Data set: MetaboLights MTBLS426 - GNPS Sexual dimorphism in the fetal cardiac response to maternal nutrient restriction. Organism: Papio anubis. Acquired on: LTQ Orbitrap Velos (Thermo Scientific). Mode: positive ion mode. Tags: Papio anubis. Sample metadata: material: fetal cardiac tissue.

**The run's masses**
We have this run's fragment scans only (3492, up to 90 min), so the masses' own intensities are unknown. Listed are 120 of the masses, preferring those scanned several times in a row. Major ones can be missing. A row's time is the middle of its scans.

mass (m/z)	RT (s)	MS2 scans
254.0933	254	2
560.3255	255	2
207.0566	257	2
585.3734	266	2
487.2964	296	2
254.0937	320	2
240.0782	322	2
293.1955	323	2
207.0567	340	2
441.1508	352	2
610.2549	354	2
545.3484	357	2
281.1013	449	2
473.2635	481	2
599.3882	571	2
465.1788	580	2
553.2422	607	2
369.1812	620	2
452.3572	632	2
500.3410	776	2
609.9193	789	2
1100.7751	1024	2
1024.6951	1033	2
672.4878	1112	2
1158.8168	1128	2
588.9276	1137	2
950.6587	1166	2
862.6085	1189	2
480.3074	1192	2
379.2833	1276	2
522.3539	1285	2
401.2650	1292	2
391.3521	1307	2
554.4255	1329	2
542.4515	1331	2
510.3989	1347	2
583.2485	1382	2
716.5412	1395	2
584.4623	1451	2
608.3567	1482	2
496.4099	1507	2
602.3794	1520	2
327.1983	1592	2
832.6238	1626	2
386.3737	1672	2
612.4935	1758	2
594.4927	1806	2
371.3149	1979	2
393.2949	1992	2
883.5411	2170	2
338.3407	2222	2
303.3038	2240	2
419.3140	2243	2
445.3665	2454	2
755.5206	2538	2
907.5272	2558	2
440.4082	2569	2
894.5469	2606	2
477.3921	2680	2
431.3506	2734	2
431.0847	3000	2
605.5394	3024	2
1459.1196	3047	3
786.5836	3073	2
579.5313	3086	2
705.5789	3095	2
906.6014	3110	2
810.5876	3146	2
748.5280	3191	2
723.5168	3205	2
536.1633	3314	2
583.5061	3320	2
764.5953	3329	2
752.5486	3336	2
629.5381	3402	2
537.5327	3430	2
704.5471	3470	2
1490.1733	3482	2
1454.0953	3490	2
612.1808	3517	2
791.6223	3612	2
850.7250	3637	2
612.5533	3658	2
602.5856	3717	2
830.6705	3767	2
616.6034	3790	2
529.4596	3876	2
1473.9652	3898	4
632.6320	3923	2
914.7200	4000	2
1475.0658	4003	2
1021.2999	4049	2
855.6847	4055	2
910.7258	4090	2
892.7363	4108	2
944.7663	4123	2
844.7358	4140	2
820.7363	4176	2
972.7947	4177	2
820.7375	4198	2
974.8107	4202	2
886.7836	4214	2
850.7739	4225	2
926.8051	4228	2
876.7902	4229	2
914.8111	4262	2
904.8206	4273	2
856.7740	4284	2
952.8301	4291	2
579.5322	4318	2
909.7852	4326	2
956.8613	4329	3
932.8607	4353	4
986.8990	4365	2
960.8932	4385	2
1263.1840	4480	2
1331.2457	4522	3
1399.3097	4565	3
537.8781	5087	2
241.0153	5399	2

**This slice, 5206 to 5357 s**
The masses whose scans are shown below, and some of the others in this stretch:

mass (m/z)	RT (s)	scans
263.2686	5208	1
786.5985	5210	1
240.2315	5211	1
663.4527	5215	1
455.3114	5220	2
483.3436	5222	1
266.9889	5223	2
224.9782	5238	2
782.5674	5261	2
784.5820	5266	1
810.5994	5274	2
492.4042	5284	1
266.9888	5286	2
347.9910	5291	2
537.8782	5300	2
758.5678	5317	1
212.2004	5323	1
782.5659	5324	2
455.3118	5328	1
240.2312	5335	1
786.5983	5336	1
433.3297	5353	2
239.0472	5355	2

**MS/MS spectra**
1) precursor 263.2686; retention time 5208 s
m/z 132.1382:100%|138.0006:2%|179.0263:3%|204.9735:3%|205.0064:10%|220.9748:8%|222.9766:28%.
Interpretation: Ion formula probably C14H35N2O2+. (p = 0.81).
Peaks:
  132.1382: C7H18NO+ (C7H17NO lost)

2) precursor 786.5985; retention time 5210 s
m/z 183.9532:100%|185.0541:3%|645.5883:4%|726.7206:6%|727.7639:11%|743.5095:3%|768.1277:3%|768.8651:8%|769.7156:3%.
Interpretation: Ion formula probably C44H85NO8P+. Some main peaks are unassigned, so the spectrum may be mixed.

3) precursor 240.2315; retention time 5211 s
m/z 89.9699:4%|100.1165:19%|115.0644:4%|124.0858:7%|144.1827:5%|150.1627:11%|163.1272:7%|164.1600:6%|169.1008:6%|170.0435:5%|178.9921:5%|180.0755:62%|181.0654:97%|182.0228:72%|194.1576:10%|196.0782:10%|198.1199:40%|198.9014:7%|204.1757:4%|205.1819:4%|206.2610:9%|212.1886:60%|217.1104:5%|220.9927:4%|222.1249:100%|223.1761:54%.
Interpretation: Ion formula probably C15H30NO+. Some main peaks are unassigned, so the spectrum may be mixed.

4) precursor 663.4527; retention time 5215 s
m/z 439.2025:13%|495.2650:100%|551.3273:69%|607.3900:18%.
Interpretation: Likely Tris(2,4-di-tert-butylphenyl)phosphate, CC(C)(C)c1ccc(OP(=O)(Oc2ccc(C(C)(C)C)cc2C(C)(C)C)Oc2ccc(C(C)(C)C)cc2C(C)(C)C)c(C(C)(C)C)c1 (C42H63O4P, [M+H]+). (p = 0.80).
Peaks:
  439.2025: C26H32O4P+
  495.2650: C30H40O4P+ (C12H24 lost)
  551.3273: C34H48O4P+ (C8H16 lost)
  607.3900: C38H56O4P+ (C4H8 lost)
Ranked candidates for C42H63O4P [M+H]+:
  Tris(2,4-di-tert-butylphenyl)phosphate, CC(C)(C)c1ccc(OP(=O)(Oc2ccc(C(C)(C)C)cc2C(C)(C)C)Oc2ccc(C(C)(C)C)cc2C(C)(C)C)c(C(C)(C)C)c1, p=80%
  tris(3,5-ditert-butylphenyl) phosphate, CC(C)(C)c1cc(OP(=O)(Oc2cc(C(C)(C)C)cc(C(C)(C)C)c2)Oc2cc(C(C)(C)C)cc(C(C)(C)C)c2)cc(C(C)(C)C)c1, p=4%
  none of these, p=16%

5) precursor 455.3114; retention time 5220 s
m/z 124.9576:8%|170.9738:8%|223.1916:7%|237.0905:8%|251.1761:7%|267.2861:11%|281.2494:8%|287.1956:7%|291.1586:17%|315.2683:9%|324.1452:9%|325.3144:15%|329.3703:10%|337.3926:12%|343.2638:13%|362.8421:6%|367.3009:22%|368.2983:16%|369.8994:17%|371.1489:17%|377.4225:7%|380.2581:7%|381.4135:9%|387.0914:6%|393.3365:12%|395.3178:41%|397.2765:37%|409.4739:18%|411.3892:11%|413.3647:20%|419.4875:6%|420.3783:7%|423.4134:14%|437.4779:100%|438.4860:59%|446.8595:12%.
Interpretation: Ion formula probably C27H44NaO4+. This scan alone may not settle the call. Some main peaks are unassigned, so the spectrum may be mixed.

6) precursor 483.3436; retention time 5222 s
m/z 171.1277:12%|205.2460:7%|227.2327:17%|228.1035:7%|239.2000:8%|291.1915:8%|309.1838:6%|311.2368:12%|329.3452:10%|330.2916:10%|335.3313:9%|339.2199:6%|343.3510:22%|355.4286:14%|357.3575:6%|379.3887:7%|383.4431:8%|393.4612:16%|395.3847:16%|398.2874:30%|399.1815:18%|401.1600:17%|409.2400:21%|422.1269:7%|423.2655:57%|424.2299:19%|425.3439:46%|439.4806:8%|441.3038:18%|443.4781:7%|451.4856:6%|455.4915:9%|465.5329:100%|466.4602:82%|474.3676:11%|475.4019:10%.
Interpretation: Ion formula probably C29H48NaO4+. This ion alone may not settle the call.

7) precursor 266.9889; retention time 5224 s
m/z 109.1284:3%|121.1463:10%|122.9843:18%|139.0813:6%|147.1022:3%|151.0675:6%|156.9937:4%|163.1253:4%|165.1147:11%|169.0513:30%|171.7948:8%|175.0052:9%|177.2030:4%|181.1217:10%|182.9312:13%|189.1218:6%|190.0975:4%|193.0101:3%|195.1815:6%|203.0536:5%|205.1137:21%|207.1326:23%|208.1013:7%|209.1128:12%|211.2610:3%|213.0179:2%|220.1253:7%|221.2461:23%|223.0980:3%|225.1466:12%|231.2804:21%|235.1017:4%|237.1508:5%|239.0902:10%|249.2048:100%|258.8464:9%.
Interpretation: Likely inorganic or metal-containing ion. This scan alone may not settle the call. (p = 0.78)

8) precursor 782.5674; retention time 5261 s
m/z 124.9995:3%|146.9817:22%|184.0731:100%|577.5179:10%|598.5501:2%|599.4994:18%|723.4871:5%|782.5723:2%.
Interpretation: Ion formula C42H82NNaO8P+; adduct and structure open. (p = 0.97).
Peaks:
  146.9817: C2H5NaO4P+
  782.5723: precursor

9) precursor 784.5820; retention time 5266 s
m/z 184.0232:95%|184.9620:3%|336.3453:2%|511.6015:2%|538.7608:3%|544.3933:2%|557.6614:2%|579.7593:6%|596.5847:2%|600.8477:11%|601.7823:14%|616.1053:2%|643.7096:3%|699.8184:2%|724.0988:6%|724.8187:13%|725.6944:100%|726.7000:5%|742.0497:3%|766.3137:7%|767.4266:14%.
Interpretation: Ion formula probably C44H83NO8P+.

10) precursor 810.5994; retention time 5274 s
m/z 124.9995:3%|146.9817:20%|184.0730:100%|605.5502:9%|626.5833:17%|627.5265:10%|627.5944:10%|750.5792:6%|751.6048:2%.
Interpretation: Ion C46H85NO8P+, likely [M+H]+ of C46H84NO8P; structure open. (p = 0.98). Likely class: Glycerophospholipids.
Peaks:
  184.0730: C5H15NO4P+
  605.5502: C39H73O4+
  750.5792: C44H81NO6P+ (C2H4O2 lost)

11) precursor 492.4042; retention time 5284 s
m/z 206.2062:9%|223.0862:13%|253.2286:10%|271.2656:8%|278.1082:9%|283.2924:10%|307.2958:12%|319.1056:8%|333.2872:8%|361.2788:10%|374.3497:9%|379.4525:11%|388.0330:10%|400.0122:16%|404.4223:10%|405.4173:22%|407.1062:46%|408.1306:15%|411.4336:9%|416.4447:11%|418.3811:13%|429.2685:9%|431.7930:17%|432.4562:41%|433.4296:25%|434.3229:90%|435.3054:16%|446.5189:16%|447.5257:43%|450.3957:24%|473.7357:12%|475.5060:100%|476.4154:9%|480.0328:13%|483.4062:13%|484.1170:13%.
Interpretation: Losses from the precursor: C2H2O to 450.3957. No formula scored well. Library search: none.

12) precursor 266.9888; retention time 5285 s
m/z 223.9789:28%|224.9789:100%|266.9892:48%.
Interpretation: Likely inorganic or metal-containing ion. (p = 0.80)

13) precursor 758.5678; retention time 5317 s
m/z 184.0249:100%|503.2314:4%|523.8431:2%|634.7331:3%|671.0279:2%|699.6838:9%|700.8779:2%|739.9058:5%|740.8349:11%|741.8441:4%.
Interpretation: A weak lead: PC 34:2, C42H80NO8P, [M+H]+. (p = 0.57).
Peaks:
  184.0249: C7H6NO5+

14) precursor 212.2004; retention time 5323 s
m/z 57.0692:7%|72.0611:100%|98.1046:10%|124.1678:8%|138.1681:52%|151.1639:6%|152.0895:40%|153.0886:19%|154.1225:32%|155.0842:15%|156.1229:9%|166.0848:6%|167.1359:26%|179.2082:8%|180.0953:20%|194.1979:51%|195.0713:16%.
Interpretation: Ion formula probably C13H26NO+. Some main peaks are unassigned, so the spectrum may be mixed.

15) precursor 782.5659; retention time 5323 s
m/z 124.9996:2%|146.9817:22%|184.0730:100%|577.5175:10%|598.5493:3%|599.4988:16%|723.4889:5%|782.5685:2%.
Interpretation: Ion formula C42H82NNaO8P+; adduct and structure open. (p = 0.97).
Peaks:
  146.9817: C2H5NaO4P+
  723.4889: C39H73NaO8P+ (C3H9N lost)
  782.5685: precursor

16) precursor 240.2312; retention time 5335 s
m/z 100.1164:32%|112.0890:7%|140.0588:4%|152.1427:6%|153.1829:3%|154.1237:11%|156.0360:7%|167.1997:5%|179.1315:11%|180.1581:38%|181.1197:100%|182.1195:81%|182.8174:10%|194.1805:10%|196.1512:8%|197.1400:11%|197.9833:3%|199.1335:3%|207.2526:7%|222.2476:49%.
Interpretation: Ion formula probably C15H30NO+. Some main peaks are unassigned, so the spectrum may be mixed.

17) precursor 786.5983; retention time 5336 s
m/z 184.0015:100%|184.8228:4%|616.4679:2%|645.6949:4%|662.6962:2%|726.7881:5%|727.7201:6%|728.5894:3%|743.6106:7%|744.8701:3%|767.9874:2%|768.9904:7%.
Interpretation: Ion formula probably C44H85NO8P+. (p = 0.58)

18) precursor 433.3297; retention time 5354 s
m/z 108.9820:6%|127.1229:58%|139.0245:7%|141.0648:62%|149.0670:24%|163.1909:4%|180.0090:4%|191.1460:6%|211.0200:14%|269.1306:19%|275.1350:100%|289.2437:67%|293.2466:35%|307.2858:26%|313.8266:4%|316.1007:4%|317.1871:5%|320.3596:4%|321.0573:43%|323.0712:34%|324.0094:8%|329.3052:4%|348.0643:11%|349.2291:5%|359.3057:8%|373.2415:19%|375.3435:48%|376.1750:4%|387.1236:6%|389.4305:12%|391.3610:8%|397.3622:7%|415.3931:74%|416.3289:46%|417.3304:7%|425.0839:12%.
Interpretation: Small ions: 141.0648 C6H9N2O2+, 127.1229 C7H15N2+. No formula scored well. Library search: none.

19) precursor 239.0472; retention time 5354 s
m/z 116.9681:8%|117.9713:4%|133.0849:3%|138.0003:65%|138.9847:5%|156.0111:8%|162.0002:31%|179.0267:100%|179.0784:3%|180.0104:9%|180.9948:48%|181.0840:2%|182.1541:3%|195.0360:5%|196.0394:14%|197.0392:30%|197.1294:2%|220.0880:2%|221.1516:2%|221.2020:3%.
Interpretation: Losses from the precursor: C2H4O2 to 179.0267. Formula candidates: C10H11N2O3S+, score 0.65. Top candidate: [M+H]+ of C10H10N2O3S. Assuming C10H11N2O3S+: fragment formulas: 180.9948 C8H5O3S+, 180.0104 C8H6NO2S+, 179.0267 C8H7N2OS+, 156.0111 C6H6NO2S+, 138.0003 C6H4NOS+. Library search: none.

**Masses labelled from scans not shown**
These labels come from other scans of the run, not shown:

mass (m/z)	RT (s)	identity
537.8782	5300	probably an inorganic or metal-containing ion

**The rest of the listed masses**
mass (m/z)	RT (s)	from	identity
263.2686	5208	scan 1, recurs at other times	tentatively C14H35N2O2+ (perhaps background, or a peak's tail)
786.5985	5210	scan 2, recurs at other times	tentatively C44H85NO8P+ (the spectrum may be mixed) (perhaps background, or a peak's tail)
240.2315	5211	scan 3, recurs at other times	tentatively C15H30NO+ (the spectrum may be mixed) (perhaps background, or a peak's tail)
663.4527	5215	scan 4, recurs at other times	likely Tris(2,4-di-tert-butylphenyl)phosphate, C42H63O4P [M+H]+, usually a lab contaminant (perhaps background, or a peak's tail)
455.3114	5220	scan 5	tentatively C27H44NaO4+ (the spectrum may be mixed)
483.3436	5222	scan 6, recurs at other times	tentatively C29H48NaO4+ (perhaps background, or a peak's tail)
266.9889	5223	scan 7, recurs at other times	probably an inorganic or metal-containing ion (perhaps background, or a peak's tail)
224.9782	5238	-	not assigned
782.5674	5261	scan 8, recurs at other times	C42H82NNaO8P+ (perhaps background, or a peak's tail)
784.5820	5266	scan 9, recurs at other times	tentatively C44H83NO8P+ (perhaps background, or a peak's tail)
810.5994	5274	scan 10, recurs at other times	probably C46H84NO8P [M+H]+ (perhaps background, or a peak's tail)
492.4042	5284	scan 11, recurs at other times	not assigned (perhaps background, or a peak's tail)
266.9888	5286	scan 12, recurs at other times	probably an inorganic or metal-containing ion (perhaps background, or a peak's tail)
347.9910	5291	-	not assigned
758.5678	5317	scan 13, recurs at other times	tentatively PC 34:2, C42H80NO8P [M+H]+ (perhaps background, or a peak's tail)
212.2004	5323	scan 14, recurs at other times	tentatively C13H26NO+ (the spectrum may be mixed) (perhaps background, or a peak's tail)
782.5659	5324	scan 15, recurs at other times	C42H82NNaO8P+ (perhaps background, or a peak's tail)
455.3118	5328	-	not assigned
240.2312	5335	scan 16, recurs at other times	tentatively C15H30NO+ (the spectrum may be mixed) (perhaps background, or a peak's tail)
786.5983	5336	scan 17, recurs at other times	tentatively C44H85NO8P+ (perhaps background, or a peak's tail)
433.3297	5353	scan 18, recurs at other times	not assigned (perhaps background, or a peak's tail)
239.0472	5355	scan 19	not assigned